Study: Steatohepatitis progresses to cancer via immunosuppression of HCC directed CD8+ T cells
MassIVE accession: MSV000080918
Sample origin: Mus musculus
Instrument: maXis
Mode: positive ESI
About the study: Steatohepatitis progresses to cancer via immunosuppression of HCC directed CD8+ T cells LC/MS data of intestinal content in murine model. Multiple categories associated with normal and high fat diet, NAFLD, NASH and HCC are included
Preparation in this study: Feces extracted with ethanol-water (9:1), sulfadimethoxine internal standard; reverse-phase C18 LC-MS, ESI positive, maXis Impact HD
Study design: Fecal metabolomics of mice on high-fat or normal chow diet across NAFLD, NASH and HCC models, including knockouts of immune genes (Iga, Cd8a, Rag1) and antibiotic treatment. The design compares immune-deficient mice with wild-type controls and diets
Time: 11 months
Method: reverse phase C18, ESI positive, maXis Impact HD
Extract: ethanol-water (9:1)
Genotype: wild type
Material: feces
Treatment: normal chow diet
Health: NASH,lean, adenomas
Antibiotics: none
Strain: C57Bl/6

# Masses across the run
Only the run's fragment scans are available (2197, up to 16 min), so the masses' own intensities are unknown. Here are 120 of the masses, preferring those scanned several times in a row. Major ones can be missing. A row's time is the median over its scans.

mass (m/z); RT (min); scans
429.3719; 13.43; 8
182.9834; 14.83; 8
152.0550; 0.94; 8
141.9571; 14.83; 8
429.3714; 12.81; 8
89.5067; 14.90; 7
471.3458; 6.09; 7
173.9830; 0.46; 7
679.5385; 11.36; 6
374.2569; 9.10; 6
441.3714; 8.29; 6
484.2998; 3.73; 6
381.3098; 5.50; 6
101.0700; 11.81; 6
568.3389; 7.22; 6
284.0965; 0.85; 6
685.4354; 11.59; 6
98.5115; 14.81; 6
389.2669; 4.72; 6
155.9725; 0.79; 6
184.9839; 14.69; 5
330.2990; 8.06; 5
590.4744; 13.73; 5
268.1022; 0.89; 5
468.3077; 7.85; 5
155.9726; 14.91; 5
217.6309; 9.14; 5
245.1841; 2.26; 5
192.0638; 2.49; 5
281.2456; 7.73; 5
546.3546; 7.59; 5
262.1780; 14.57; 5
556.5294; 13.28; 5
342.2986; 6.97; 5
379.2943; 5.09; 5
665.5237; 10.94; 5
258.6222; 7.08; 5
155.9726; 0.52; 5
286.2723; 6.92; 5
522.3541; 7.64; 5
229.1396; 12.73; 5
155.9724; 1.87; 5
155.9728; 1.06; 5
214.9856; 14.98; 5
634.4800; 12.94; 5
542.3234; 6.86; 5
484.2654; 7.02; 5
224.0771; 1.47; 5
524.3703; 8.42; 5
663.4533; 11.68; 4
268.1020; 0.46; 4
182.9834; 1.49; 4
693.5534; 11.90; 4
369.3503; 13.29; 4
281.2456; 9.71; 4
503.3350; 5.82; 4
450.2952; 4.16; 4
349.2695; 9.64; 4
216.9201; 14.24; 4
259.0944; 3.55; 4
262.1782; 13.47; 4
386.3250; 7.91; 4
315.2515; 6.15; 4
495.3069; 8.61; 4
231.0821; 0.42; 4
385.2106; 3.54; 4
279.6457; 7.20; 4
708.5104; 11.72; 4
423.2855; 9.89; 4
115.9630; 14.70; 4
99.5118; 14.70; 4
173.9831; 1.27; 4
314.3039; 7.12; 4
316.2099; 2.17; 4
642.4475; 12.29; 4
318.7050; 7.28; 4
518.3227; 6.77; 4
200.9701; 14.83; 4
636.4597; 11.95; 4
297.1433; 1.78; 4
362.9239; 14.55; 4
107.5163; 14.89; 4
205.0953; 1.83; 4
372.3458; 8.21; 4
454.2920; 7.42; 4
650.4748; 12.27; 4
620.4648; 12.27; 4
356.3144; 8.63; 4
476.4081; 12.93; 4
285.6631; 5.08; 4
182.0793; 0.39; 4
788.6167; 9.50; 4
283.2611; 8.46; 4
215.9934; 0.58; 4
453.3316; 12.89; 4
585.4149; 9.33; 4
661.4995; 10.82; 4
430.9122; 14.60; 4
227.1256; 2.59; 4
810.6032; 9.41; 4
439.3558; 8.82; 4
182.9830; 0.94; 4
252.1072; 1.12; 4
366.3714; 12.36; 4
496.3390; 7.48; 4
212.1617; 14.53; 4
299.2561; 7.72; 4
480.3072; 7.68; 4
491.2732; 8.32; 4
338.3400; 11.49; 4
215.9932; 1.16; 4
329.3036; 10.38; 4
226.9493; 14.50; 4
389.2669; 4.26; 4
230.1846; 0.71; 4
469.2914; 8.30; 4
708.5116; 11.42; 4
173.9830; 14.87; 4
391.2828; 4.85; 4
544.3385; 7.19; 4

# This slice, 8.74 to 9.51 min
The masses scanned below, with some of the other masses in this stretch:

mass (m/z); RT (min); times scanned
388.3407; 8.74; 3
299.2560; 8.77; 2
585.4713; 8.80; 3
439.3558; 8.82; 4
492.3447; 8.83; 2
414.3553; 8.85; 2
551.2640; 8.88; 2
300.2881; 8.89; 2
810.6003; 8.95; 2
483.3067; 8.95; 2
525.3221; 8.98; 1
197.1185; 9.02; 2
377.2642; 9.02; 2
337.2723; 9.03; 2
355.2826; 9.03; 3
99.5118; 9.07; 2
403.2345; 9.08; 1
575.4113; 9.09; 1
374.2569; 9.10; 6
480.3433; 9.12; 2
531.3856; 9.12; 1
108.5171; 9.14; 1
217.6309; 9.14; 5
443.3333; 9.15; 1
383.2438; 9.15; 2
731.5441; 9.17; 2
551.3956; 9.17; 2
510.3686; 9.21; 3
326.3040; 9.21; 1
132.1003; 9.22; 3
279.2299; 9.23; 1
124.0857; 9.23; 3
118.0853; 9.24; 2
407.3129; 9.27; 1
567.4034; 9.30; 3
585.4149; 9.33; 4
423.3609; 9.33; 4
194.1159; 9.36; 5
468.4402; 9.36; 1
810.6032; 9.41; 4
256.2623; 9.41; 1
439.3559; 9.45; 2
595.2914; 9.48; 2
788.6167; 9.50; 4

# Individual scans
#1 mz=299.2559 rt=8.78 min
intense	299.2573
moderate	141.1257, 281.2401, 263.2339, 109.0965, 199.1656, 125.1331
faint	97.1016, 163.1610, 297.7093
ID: Mass differences fit 2 H2O to 263.2339. The ion is C18H35O3+. A better scan would help confirm this.

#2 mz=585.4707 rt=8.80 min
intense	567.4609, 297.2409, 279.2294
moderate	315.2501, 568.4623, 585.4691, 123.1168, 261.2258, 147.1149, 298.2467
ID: Mass differences fit H2O to 567.4609. Ion formula probably C34H65O7+.

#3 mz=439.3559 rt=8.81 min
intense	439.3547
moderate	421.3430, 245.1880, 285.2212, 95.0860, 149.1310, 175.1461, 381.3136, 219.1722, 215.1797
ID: The ion is C30H47O2+.

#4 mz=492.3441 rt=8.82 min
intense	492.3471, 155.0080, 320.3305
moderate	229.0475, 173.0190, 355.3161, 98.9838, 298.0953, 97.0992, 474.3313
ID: Mass differences fit H2O to 474.3313. Ion formula probably C25H51NO6P+. A better scan would help confirm this.

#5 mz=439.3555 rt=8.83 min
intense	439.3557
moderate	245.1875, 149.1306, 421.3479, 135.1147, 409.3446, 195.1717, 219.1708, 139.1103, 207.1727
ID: Mass differences fit H2O to 421.3479, CH2O to 409.3446. Ion formula probably C30H47O2+. A better scan would help confirm this.

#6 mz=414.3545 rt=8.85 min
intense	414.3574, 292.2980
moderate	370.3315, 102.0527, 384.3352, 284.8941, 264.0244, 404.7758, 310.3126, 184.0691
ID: Ion formula probably C24H48NO4+. A better scan would help confirm this.

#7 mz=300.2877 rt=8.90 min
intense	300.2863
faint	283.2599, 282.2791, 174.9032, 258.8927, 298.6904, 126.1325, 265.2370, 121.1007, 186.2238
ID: Mass differences fit NH3 to 283.2599, H2O to 282.2791. The ion is C18H38NO2+. A better scan would help confirm this.

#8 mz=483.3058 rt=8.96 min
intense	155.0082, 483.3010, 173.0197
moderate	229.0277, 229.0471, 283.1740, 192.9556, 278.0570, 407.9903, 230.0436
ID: No annotation.

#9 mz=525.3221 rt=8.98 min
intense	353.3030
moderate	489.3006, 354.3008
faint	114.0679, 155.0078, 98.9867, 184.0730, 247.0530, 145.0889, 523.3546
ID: Mass differences fit 2 H2O to 489.3006. C25H50O9P+; most likely C25H49O9P as [M+H]+. No structure assigned. A better scan would help confirm this.

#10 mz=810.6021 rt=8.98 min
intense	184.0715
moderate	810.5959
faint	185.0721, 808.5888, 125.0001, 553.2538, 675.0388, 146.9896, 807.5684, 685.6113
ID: phosphatidylcholine; PC 38:4; C46H84NO8P; [M+H]+.

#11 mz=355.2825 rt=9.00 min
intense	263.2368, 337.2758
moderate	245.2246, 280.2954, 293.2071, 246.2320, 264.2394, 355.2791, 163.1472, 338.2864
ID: A weak lead: MG 18:2, C21H38O4, [M+H]+.

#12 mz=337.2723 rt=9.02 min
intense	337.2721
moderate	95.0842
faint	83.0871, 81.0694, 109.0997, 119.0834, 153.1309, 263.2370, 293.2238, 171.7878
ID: Ion formula probably C21H37O3+.

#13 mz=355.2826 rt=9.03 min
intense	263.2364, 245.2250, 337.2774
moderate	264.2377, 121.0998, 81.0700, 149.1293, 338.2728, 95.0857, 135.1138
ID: C21H39O4+; most likely C21H38O4 as [M+H]+. No structure assigned. Likely class: Fatty Acyls.

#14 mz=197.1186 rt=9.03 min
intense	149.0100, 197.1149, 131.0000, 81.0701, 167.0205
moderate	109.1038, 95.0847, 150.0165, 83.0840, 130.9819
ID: Not annotated.

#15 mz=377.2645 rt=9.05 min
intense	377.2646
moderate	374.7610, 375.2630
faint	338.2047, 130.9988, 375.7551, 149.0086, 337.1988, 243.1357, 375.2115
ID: Elutes with scan 11, and the two masses fit one molecule, C21H38O4, as [M+H]+ there and [M+Na]+ here. That would make the ion C21H38NaO4+.

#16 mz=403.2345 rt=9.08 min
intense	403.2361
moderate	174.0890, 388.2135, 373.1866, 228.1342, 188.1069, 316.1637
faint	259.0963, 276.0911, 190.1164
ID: Ion formula probably C26H31N2O2+. A better scan would help confirm this.

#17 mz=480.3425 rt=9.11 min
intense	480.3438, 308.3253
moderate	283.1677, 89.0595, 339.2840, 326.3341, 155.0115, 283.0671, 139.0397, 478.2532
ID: Ion formula probably C24H51NO6P+. A better scan would help confirm this.

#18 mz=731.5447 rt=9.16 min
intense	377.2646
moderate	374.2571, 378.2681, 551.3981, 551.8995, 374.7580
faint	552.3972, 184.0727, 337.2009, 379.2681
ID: The ion is C42H76NaO8+.

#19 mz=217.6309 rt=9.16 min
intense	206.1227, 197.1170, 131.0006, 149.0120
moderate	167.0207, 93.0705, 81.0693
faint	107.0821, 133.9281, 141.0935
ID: Unassigned.

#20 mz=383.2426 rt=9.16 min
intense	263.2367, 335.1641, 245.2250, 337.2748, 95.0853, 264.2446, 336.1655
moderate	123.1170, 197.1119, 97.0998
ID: Low-mass fragments fit 97.0998 C7H13+.

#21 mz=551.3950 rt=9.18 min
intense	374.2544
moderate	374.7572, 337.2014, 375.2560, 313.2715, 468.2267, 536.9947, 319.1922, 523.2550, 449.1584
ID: Ion formula probably C31H56N2O4P+. Another ion of the same compound would help confirm this.

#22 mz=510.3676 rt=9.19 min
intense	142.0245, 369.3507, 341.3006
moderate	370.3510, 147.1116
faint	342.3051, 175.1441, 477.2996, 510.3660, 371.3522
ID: Mass differences fit C2H8NO4P to 369.3507. The ion is C29H53NO4P+. Some main peaks are unassigned, so the spectrum may be mixed.

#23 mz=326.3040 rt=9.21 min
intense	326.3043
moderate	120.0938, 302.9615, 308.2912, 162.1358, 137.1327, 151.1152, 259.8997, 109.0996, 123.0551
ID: Mass differences fit H2O to 308.2912. Ion formula probably C20H40NO2+.

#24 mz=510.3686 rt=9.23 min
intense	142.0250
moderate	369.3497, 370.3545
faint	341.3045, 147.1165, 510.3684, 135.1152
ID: C29H52NO4P, [M+H]+: CC(C)CCCC(C)C1CCC2C3CC=C4CC(OP(=O)(O)OCCN)CCC4(C)C3CCC12C or an isomer (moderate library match).

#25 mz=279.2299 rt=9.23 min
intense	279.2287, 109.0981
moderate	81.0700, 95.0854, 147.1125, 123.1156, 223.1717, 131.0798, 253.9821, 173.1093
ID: The ion is C18H31O2+. A better scan would help confirm this. Some main peaks are unassigned, so the spectrum may be mixed.

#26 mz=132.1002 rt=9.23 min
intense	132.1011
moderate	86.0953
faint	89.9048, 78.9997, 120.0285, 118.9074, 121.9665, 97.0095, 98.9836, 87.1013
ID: Mass differences fit CH2O2 to 86.0953. Low-mass fragments fit 86.0953 C5H12N+. Often a marker: 86.0953 (leucine or isoleucine immonium); isomers are possible.

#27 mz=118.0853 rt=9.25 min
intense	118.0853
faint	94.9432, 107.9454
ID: The ion is C5H12NO2+. A better scan would help confirm this.

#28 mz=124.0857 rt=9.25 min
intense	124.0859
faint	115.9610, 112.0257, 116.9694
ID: Ion formula probably C6H10N3+. A better scan would help confirm this.

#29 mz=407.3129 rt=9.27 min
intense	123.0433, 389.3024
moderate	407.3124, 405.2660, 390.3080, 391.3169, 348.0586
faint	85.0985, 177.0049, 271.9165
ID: Mass differences fit H2O to 389.3024. C25H43O4+; most likely C25H42O4 as [M+H]+. No structure assigned. A better scan would help confirm this.

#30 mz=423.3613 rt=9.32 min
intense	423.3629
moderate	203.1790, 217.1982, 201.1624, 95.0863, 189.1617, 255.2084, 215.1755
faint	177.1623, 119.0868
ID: The ion is C30H47O+. Likely class: Prenol lipids.

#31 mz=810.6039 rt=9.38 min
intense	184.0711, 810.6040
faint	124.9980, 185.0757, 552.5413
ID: Ion formula probably C44H86NNaO8P+. Likely class: Glycerophospholipids. Another ion of the same compound would help confirm this.

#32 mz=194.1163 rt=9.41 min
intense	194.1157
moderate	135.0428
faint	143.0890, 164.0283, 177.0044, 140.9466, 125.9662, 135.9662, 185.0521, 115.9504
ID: Mass differences fit C3H9N to 135.0428. The ion is C11H16NO2+. A better scan would help confirm this.

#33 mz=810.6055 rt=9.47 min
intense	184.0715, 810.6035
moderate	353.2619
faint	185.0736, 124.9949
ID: Ion formula probably C44H86NNaO8P+. Another ion of the same compound would help confirm this.

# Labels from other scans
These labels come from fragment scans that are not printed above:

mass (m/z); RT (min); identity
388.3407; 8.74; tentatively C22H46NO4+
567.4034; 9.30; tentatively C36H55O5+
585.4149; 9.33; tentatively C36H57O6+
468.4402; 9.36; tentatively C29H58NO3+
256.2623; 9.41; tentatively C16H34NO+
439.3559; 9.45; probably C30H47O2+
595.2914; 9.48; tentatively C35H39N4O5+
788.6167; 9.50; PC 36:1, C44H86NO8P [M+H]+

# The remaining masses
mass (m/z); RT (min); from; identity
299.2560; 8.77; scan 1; probably C18H35O3+
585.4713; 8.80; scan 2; tentatively C34H65O7+
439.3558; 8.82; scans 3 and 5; C30H47O2+
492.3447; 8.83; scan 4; tentatively C25H51NO6P+
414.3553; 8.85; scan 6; tentatively C24H48NO4+
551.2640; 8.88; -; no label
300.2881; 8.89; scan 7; probably C18H38NO2+
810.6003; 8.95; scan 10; PC 38:4, C46H84NO8P [M+H]+
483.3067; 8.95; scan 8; no label
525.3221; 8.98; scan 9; probably C25H49O9P [M+H]+
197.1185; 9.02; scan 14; no label
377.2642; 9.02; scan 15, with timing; probably [M+Na]+ of the molecule that gives 355.2826 (tentatively MG 18:2)
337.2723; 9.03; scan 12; tentatively C21H37O3+
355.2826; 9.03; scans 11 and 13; tentatively MG 18:2, C21H38O4 [M+H]+
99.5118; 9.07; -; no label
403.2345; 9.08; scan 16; tentatively C26H31N2O2+
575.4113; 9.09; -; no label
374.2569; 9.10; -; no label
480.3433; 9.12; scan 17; tentatively C24H51NO6P+
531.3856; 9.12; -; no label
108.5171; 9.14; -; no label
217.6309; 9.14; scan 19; no label
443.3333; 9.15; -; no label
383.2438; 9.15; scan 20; no label
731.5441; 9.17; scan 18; C42H76NaO8+
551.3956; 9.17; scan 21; tentatively C31H56N2O4P+
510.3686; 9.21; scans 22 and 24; tentatively CC(C)CCCC(C)C1CCC2C3CC=C4CC(OP(=O)(O)OCCN)CCC4(C)C3CCC12C or an isomer, C29H52NO4P [M+H]+
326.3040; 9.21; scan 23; tentatively C20H40NO2+
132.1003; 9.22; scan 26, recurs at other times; no label (perhaps background, or a peak's tail)
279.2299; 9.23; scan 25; probably C18H31O2+ (the spectrum may be mixed)
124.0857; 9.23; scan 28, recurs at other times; tentatively C6H10N3+ (perhaps background, or a peak's tail)
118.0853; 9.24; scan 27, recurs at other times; probably C5H12NO2+ (perhaps background, or a peak's tail)
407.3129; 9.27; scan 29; probably C25H42O4 [M+H]+
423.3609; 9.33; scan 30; C30H47O+
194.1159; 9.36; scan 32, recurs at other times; probably C11H16NO2+ (perhaps background, or a peak's tail)
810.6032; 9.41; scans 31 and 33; tentatively C44H86NNaO8P+

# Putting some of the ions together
- At 9.03 min, 2 masses probably come from one molecule, tentatively MG 18:2 (C21H38O4): 355.2826 [M+H]+ and 377.2642 [M+Na]+.